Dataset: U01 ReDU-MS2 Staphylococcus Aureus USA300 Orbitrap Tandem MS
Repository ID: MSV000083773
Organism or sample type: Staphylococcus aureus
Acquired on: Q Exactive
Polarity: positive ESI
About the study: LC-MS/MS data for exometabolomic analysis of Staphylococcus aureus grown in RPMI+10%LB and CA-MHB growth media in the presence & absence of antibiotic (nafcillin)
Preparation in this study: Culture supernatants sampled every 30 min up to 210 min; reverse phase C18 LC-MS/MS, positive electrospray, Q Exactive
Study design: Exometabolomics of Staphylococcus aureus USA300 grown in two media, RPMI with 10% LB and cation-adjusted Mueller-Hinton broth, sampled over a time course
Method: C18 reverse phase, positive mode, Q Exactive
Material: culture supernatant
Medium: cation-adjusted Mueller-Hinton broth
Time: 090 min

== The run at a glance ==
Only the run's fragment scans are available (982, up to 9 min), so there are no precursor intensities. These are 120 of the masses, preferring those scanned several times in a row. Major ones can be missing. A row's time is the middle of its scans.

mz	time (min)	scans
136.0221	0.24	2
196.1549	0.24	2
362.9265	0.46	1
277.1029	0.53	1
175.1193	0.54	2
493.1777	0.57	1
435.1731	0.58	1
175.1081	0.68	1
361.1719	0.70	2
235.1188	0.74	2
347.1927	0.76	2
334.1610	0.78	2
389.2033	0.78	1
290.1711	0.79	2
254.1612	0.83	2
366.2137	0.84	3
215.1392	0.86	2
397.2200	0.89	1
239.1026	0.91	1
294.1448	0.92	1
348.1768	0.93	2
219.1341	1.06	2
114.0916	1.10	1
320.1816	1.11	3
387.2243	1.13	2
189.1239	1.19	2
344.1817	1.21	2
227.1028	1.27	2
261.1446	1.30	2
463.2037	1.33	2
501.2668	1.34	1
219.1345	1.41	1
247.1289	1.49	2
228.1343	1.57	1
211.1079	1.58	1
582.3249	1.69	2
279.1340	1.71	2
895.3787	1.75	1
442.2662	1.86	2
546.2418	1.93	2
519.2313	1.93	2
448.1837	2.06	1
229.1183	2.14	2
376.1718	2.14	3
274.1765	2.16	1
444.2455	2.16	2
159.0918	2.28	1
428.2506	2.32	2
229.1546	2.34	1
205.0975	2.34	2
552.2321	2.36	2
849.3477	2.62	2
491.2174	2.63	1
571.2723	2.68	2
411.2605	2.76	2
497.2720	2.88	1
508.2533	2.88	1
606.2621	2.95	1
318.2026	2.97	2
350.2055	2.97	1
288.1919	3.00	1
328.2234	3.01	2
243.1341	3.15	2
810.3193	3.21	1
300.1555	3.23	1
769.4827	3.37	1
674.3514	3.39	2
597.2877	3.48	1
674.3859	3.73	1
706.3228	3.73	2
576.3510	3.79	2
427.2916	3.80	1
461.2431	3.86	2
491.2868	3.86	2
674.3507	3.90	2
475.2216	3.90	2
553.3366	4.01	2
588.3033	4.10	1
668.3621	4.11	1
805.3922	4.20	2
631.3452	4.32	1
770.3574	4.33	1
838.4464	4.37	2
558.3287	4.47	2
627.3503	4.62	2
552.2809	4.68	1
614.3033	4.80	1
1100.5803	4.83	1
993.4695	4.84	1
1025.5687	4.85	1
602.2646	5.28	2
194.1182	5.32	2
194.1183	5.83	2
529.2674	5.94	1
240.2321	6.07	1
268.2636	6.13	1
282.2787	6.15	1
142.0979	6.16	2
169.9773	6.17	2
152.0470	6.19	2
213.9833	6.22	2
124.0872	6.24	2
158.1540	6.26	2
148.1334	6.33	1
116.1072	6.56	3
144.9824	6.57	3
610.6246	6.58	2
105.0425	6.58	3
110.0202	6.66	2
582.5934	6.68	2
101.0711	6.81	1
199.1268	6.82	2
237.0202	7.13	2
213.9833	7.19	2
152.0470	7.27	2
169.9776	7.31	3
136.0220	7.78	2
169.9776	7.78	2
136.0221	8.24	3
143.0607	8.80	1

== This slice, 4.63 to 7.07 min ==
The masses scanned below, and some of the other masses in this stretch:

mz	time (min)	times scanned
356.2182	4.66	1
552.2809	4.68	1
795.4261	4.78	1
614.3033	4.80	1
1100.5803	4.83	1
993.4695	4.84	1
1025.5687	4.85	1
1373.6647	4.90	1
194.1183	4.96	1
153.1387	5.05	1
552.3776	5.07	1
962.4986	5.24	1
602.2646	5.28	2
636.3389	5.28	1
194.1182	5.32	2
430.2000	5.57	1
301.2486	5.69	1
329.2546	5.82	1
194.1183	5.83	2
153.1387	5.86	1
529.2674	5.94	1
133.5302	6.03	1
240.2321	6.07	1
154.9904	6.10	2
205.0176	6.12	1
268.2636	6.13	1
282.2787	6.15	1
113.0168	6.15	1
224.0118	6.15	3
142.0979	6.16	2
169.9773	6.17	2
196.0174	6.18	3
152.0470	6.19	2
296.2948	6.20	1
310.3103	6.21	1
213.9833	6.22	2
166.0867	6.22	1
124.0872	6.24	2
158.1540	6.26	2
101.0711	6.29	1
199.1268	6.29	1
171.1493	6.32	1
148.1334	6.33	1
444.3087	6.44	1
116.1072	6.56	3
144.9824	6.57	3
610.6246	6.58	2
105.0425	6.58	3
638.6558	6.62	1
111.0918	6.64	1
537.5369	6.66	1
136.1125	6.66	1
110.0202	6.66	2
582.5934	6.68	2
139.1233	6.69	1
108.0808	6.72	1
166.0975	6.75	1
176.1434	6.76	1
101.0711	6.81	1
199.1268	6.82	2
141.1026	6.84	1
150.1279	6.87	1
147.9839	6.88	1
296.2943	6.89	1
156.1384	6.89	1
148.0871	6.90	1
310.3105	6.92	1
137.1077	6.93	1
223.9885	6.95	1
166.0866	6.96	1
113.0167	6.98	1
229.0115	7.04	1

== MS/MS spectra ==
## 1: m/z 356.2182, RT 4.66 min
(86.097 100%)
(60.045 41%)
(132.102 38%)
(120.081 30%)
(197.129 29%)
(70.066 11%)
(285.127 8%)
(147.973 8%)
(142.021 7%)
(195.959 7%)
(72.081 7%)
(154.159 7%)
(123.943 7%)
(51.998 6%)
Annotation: Tentative composition C17H30N3O5+. The call may need more than this one scan. Estimated probability 0.74.
Peak assignments:
- 197.129: C10H17N2O2+
- 154.159: C10H20N+
- 132.102: C6H14NO2+
- 120.081: C8H10N+
- 86.097: C5H12N+
- 72.081: C4H10N+
- 70.066: C4H8N+
- 60.045: C2H6NO+

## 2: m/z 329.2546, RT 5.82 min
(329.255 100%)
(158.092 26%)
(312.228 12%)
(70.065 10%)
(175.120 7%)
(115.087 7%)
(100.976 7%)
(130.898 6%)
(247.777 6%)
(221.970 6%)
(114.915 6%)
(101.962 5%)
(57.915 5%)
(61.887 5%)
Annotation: Likely formula C16H32N4O3 ([M+H]+, ion C16H33N4O3+). Estimated probability 0.88. Class: Carboxylic acids and derivatives.
Peak assignments:
- 329.255: precursor
- 312.228: C16H30N3O3+ (loss of NH3)
- 175.120: C6H15N4O2+
- 158.092: C6H12N3O2+
- 115.087: C5H11N2O+
- 70.065: C4H8N+

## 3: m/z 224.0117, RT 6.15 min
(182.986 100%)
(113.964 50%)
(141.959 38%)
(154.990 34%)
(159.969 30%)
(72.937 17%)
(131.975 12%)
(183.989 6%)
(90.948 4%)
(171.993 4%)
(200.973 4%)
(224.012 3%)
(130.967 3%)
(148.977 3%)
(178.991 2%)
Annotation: Reads as inorganic or metal-containing ion. Estimated probability 0.80.

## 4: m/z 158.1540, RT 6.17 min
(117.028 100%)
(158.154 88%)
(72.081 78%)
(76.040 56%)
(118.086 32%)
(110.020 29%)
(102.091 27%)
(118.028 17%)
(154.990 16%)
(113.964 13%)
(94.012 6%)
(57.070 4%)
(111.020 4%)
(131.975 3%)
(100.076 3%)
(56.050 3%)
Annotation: Likely formula C9H19NO ([M+H]+, ion C9H20NO+). Some main peaks are unassigned, so the spectrum may be mixed.

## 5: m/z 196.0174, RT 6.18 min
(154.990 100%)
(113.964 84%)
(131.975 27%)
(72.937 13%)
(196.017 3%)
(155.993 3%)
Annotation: Reads as inorganic or metal-containing ion. Estimated probability 0.80.

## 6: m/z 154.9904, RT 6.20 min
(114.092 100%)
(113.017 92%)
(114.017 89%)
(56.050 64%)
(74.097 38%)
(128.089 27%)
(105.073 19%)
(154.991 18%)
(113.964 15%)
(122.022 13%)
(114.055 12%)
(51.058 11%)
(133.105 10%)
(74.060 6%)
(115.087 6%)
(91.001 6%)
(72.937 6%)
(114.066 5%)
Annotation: No formula scored well. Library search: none.

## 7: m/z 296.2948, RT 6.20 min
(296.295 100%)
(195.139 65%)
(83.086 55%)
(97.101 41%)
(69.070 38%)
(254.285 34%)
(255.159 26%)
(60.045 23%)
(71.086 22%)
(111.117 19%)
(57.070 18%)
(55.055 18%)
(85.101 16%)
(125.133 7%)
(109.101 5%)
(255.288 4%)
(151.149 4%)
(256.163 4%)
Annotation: Tentative composition C19H38NO+. Estimated probability 0.51.
Peak assignments:
- 296.295: precursor
- 254.285: C17H36N+ (loss of C2H2O)
- 151.149: C11H19+
- 125.133: C9H17+
- 111.117: C8H15+
- 109.101: C8H13+
- 97.101: C7H13+
- 85.101: C6H13+
- 83.086: C6H11+
- 71.086: C5H11+
- 69.070: C5H9+
- 60.045: C2H6NO+
- 57.070: C4H9+
- 55.055: C4H7+

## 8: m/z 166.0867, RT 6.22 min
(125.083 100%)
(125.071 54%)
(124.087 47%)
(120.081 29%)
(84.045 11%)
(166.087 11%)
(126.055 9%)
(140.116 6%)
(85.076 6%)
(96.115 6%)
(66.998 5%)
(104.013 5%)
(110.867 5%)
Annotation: Likely formula C9H11NO2 ([M+H]+, ion C9H12NO2+).

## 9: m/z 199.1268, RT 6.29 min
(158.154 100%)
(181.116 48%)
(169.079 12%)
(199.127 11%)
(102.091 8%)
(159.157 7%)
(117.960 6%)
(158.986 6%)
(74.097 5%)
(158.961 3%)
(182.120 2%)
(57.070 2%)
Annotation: Neutral losses: H2O to 181.116. Low-mass fragments fit 74.097 C4H12N+. No formula scored well. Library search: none.

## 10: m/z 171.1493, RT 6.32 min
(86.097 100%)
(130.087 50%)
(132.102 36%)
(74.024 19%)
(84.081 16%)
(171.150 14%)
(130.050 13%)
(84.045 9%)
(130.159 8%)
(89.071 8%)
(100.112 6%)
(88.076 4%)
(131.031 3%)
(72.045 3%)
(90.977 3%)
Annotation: Tentative composition C9H19N2O+. The call may need more than this one scan.

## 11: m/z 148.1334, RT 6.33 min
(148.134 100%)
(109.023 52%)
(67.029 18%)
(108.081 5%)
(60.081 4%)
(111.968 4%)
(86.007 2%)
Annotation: Low-mass fragments fit 60.081 C3H10N+. No formula scored well. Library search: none.

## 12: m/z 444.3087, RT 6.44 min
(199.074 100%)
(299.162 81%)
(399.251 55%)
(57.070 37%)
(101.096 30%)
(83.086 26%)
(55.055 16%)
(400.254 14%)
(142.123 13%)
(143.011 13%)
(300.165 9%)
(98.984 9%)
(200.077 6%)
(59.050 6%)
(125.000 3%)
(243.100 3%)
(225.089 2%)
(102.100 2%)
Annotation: Likely formula C20H43O7P ([M+NH4]+, ion C20H47NO7P+). Estimated probability 0.88.
Peak assignments:
- 399.251: C18H40O7P+ (loss of C2H7N)
- 299.162: C12H28O6P+
- 199.074: C6H16O5P+
- 143.011: C2H8O5P+
- 101.096: C6H13O+
- 98.984: H4O4P+
- 83.086: C6H11+
- 59.050: C3H7O+
- 57.070: C4H9+
- 55.055: C4H7+

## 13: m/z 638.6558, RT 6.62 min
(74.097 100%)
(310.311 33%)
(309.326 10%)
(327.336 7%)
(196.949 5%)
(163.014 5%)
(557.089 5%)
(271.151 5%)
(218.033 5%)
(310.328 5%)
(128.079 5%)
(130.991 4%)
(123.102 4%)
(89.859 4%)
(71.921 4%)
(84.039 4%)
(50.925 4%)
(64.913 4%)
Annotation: Low-mass fragments fit 74.097 C4H12N+. Candidate ion formulas, none certain: C40H84N3O2+ 0.08. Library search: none.

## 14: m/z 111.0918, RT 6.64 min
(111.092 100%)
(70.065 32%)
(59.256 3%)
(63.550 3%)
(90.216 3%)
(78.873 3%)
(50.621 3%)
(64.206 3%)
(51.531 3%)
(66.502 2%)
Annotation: Composition C6H11N2+; not identified further. A better scan would help confirm this. Estimated probability 0.98.
Peak assignments:
- 111.092: precursor
- 70.065: C4H8N+ (loss of C2H3N)

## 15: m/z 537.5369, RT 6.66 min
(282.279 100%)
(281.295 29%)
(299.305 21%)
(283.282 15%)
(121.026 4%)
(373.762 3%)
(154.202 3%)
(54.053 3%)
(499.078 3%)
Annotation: [M+H]+ of C34H68N2O2; a weak lead is N-[2-(hexadecanoylamino)ethyl]hexadecanamide, CCCCCCCCCCCCCCCC(=O)NCCNC(=O)CCCCCCCCCCCCCCC or something close to it. Estimated probability 0.68.
Peak assignments:
- 299.305: C18H39N2O+
- 282.279: C18H36NO+
- 281.295: C18H37N2+

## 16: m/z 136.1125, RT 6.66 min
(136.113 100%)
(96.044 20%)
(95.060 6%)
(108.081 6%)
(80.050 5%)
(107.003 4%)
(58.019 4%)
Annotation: Tentative composition C9H14N+. A better scan would help confirm this.

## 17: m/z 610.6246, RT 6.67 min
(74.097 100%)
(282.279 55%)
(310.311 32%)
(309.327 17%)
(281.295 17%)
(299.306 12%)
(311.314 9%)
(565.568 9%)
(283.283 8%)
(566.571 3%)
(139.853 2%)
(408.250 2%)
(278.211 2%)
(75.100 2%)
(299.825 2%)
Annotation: Candidate ion formulas, none certain: C38H80N3O2+ 0.85. The first would be C38H79N3O2 as [M+H]+. Under C38H80N3O2+: peaks explained: 565.568 C36H73N2O2+, 310.311 C20H40NO+, 309.327 C20H41N2+, 299.306 C18H39N2O+, 282.279 C18H36NO+, 281.295 C18H37N2+, 74.097 C4H12N+. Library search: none.

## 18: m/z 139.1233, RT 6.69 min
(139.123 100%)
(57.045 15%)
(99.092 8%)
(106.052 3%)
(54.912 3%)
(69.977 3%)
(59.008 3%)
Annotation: Composition C8H15N2+; not identified further. A better scan would help confirm this. Estimated probability 0.95.
Peak assignments:
- 139.123: precursor
- 99.092: C5H11N2+ (loss of C3H4)
- 57.045: C2H5N2+ (loss of C6H10)

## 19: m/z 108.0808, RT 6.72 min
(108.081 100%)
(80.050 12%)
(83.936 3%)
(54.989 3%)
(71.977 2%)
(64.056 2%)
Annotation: Likely formula C7H9N ([M+H]+, ion C7H10N+). Estimated probability 0.88.
Possible structures (probability):
- 0.14 1-ethylpyridin-1-ium, CC[n+]1ccccc1 as [M]+
- 0.07 3-ethylpyridine, CCc1cccnc1 as [M+H]+
- 0.79 not listed
Peak assignments:
- 108.081: precursor
- 80.050: C5H6N+ (loss of C2H4)

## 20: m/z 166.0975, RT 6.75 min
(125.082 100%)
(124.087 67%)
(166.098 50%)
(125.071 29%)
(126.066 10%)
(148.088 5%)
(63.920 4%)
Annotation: Likely formula C8H11N3O ([M+H]+, ion C8H12N3O+). Estimated probability 0.86.
Possible structures for C8H11N3O [M+H]+ (probability):
- 0.09 N-(2,5-dimethylpyrimidin-4-yl)acetamide, CC(=O)Nc1nc(C)ncc1C (in silico)
- 0.04 CC(=O)Nc1cnc(C)nc1C (in silico)
- 0.04 CC(=O)Nc1nc(C)cnc1C (in silico)
- 0.83 not listed
Peak assignments:
- 166.098: precursor
- 148.088: C8H10N3+ (loss of H2O)
- 126.066: C5H8N3O+ (loss of C3H4)
- 125.071: C6H9N2O+ (loss of C2H3N)
- 124.087: C6H10N3+ (loss of C2H2O)

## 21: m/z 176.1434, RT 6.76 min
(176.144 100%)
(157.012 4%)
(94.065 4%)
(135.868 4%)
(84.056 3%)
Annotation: Tentative composition C12H18N+.

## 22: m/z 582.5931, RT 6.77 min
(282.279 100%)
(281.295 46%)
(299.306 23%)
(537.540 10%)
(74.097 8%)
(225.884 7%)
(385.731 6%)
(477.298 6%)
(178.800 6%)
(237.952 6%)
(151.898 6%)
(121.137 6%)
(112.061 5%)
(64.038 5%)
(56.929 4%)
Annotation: Tentative composition C36H76N3O2+. A better scan would help confirm this. Estimated probability 0.69.
Possible structures for C36H72N2O2 [M+NH4]+ (probability):
- 0.30 N-[2-(hexadecanoylamino)ethyl]octadecanamide, CCCCCCCCCCCCCCCCCC(=O)NCCNC(=O)CCCCCCCCCCCCCCC
- 0.70 not listed
Peak assignments:
- 299.306: C18H39N2O+
- 282.279: C18H36NO+
- 281.295: C18H37N2+
- 74.097: C4H12N+
- 64.038: CH6NO2+

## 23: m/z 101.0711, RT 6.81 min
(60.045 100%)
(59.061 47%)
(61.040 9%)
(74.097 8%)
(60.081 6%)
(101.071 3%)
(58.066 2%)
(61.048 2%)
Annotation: Tentative composition C4H9N2O+. Estimated probability 0.88.
Peak assignments:
- 101.071: precursor
- 60.045: C2H6NO+ (loss of C2H3N)
- 59.061: C2H7N2+ (loss of C2H2O)

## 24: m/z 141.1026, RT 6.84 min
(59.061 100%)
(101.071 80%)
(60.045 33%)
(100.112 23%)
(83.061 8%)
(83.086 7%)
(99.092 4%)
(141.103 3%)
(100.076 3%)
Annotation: Likely formula C7H12N2O ([M+H]+, ion C7H13N2O+). Estimated probability 0.76.
Peak assignments:
- 141.103: precursor
- 101.071: C4H9N2O+ (loss of C3H4)
- 99.092: C5H11N2+ (loss of C2H2O)
- 83.086: C6H11+ (loss of CH2N2O)
- 83.061: C4H7N2+ (loss of C3H6O)
- 60.045: C2H6NO+ (loss of C5H7N)
- 59.061: C2H7N2+ (loss of C5H6O)

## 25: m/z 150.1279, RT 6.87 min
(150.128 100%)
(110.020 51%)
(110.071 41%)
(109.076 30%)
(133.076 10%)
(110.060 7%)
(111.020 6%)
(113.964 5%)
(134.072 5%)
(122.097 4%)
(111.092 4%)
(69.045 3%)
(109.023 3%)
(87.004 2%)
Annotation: Tentative composition C10H16N+. Some main peaks are unassigned, so the spectrum may be mixed.

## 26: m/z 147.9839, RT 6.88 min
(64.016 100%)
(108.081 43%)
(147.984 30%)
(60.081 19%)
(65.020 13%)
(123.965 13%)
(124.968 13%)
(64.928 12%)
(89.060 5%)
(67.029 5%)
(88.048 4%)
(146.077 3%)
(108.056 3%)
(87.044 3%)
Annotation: No formula scored well. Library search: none.

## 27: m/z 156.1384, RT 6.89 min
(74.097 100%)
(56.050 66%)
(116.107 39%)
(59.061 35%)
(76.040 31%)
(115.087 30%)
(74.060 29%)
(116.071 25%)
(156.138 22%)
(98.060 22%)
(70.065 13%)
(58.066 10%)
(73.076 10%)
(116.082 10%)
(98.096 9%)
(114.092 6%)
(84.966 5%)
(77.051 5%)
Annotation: Likely formula C9H17NO ([M+H]+, ion C9H18NO+). Estimated probability 0.81.
Peak assignments:
- 156.138: precursor
- 116.107: C6H14NO+ (loss of C3H4)
- 114.092: C6H12NO+ (loss of C3H6)
- 98.096: C6H12N+ (loss of C3H6O)
- 98.060: C5H8NO+ (loss of C4H10)
- 74.097: C4H12N+ (loss of C5H6O)
- 74.060: C3H8NO+ (loss of C6H10)
- 70.065: C4H8N+ (loss of C5H10O)
- 58.066: C3H8N+ (loss of C6H10O)
- 56.050: C3H6N+

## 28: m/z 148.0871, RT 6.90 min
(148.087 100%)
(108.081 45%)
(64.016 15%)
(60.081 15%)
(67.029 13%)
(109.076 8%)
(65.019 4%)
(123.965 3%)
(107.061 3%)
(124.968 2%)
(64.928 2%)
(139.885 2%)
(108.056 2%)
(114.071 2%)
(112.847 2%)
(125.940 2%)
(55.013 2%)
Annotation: Tentative composition C8H10N3+. Another ion of the same compound would help confirm this. Estimated probability 0.83.
Peak assignments:
- 148.087: precursor
- 109.076: C6H9N2+ (loss of C2HN)
- 108.081: C7H10N+ (loss of CN2)
- 108.056: C5H6N3+ (loss of C3H4)
- 107.061: C6H7N2+ (loss of C2H3N)
- 67.029: C3H3N2+ (loss of C5H7N)

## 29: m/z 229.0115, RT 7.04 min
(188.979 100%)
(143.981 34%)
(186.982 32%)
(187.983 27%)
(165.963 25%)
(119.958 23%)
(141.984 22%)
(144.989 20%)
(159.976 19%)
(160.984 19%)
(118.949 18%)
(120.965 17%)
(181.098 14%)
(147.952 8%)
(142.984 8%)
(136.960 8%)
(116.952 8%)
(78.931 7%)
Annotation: Reads as inorganic or metal-containing ion. Estimated probability 0.80.

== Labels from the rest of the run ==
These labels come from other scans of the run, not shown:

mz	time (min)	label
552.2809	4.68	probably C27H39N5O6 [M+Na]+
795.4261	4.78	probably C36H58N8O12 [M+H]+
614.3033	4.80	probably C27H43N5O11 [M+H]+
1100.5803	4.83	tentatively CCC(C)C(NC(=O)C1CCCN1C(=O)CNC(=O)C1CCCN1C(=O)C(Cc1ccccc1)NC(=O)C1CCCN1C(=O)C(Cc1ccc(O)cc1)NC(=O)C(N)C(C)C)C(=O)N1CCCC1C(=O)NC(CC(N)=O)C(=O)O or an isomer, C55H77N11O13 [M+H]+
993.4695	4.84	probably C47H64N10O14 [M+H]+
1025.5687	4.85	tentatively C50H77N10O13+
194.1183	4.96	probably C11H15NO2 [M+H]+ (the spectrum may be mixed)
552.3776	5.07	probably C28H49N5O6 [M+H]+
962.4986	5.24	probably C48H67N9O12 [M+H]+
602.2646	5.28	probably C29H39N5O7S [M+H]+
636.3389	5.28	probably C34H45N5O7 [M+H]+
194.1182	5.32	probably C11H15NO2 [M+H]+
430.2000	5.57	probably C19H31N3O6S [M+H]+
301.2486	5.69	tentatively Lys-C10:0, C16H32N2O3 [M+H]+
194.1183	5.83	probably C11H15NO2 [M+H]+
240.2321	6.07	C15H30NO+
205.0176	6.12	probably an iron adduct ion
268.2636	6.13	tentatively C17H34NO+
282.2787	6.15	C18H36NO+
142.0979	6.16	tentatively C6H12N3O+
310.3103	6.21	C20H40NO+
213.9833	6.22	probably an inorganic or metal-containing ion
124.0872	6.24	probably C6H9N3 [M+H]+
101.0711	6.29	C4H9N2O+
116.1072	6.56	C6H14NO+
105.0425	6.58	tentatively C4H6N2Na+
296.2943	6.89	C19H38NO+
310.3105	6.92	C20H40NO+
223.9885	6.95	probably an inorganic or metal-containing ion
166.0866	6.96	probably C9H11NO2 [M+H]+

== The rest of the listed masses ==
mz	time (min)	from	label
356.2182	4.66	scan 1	tentatively C17H30N3O5+
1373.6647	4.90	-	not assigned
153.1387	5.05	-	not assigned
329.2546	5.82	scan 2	probably C16H32N4O3 [M+H]+
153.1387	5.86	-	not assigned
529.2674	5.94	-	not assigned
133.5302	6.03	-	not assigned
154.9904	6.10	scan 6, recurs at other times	not assigned (perhaps background, or a peak's tail)
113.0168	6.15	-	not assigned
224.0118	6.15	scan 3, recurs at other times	probably an inorganic or metal-containing ion (perhaps background, or a peak's tail)
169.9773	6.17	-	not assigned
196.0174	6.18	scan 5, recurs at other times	probably an inorganic or metal-containing ion (perhaps background, or a peak's tail)
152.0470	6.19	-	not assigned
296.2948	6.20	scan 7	tentatively C19H38NO+
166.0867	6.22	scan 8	probably C9H11NO2 [M+H]+
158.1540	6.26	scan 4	probably C9H19NO [M+H]+ (the spectrum may be mixed)
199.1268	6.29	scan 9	not assigned
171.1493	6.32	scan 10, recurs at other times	tentatively C9H19N2O+ (perhaps background, or a peak's tail)
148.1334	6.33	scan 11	not assigned
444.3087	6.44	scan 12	probably C20H43O7P [M+NH4]+
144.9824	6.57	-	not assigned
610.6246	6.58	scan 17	not assigned
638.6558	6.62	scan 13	not assigned
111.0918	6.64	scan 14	probably C6H11N2+
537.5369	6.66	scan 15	tentatively N-[2-(hexadecanoylamino)ethyl]hexadecanamide or an isomer, C34H68N2O2 [M+H]+, usually a lab contaminant
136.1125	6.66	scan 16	tentatively C9H14N+
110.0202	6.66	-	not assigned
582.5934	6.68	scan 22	tentatively C36H76N3O2+
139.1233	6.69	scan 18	probably C8H15N2+
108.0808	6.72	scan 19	probably C7H9N [M+H]+
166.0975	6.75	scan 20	probably C8H11N3O [M+H]+
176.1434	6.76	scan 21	tentatively C12H18N+
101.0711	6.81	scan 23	tentatively C4H9N2O+
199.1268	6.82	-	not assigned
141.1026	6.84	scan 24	probably C7H12N2O [M+H]+
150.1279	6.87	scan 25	tentatively C10H16N+ (the spectrum may be mixed)
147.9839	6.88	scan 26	not assigned
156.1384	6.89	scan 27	probably C9H17NO [M+H]+
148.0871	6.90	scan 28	tentatively C8H10N3+
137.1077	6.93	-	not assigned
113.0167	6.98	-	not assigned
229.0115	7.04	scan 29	probably an inorganic or metal-containing ion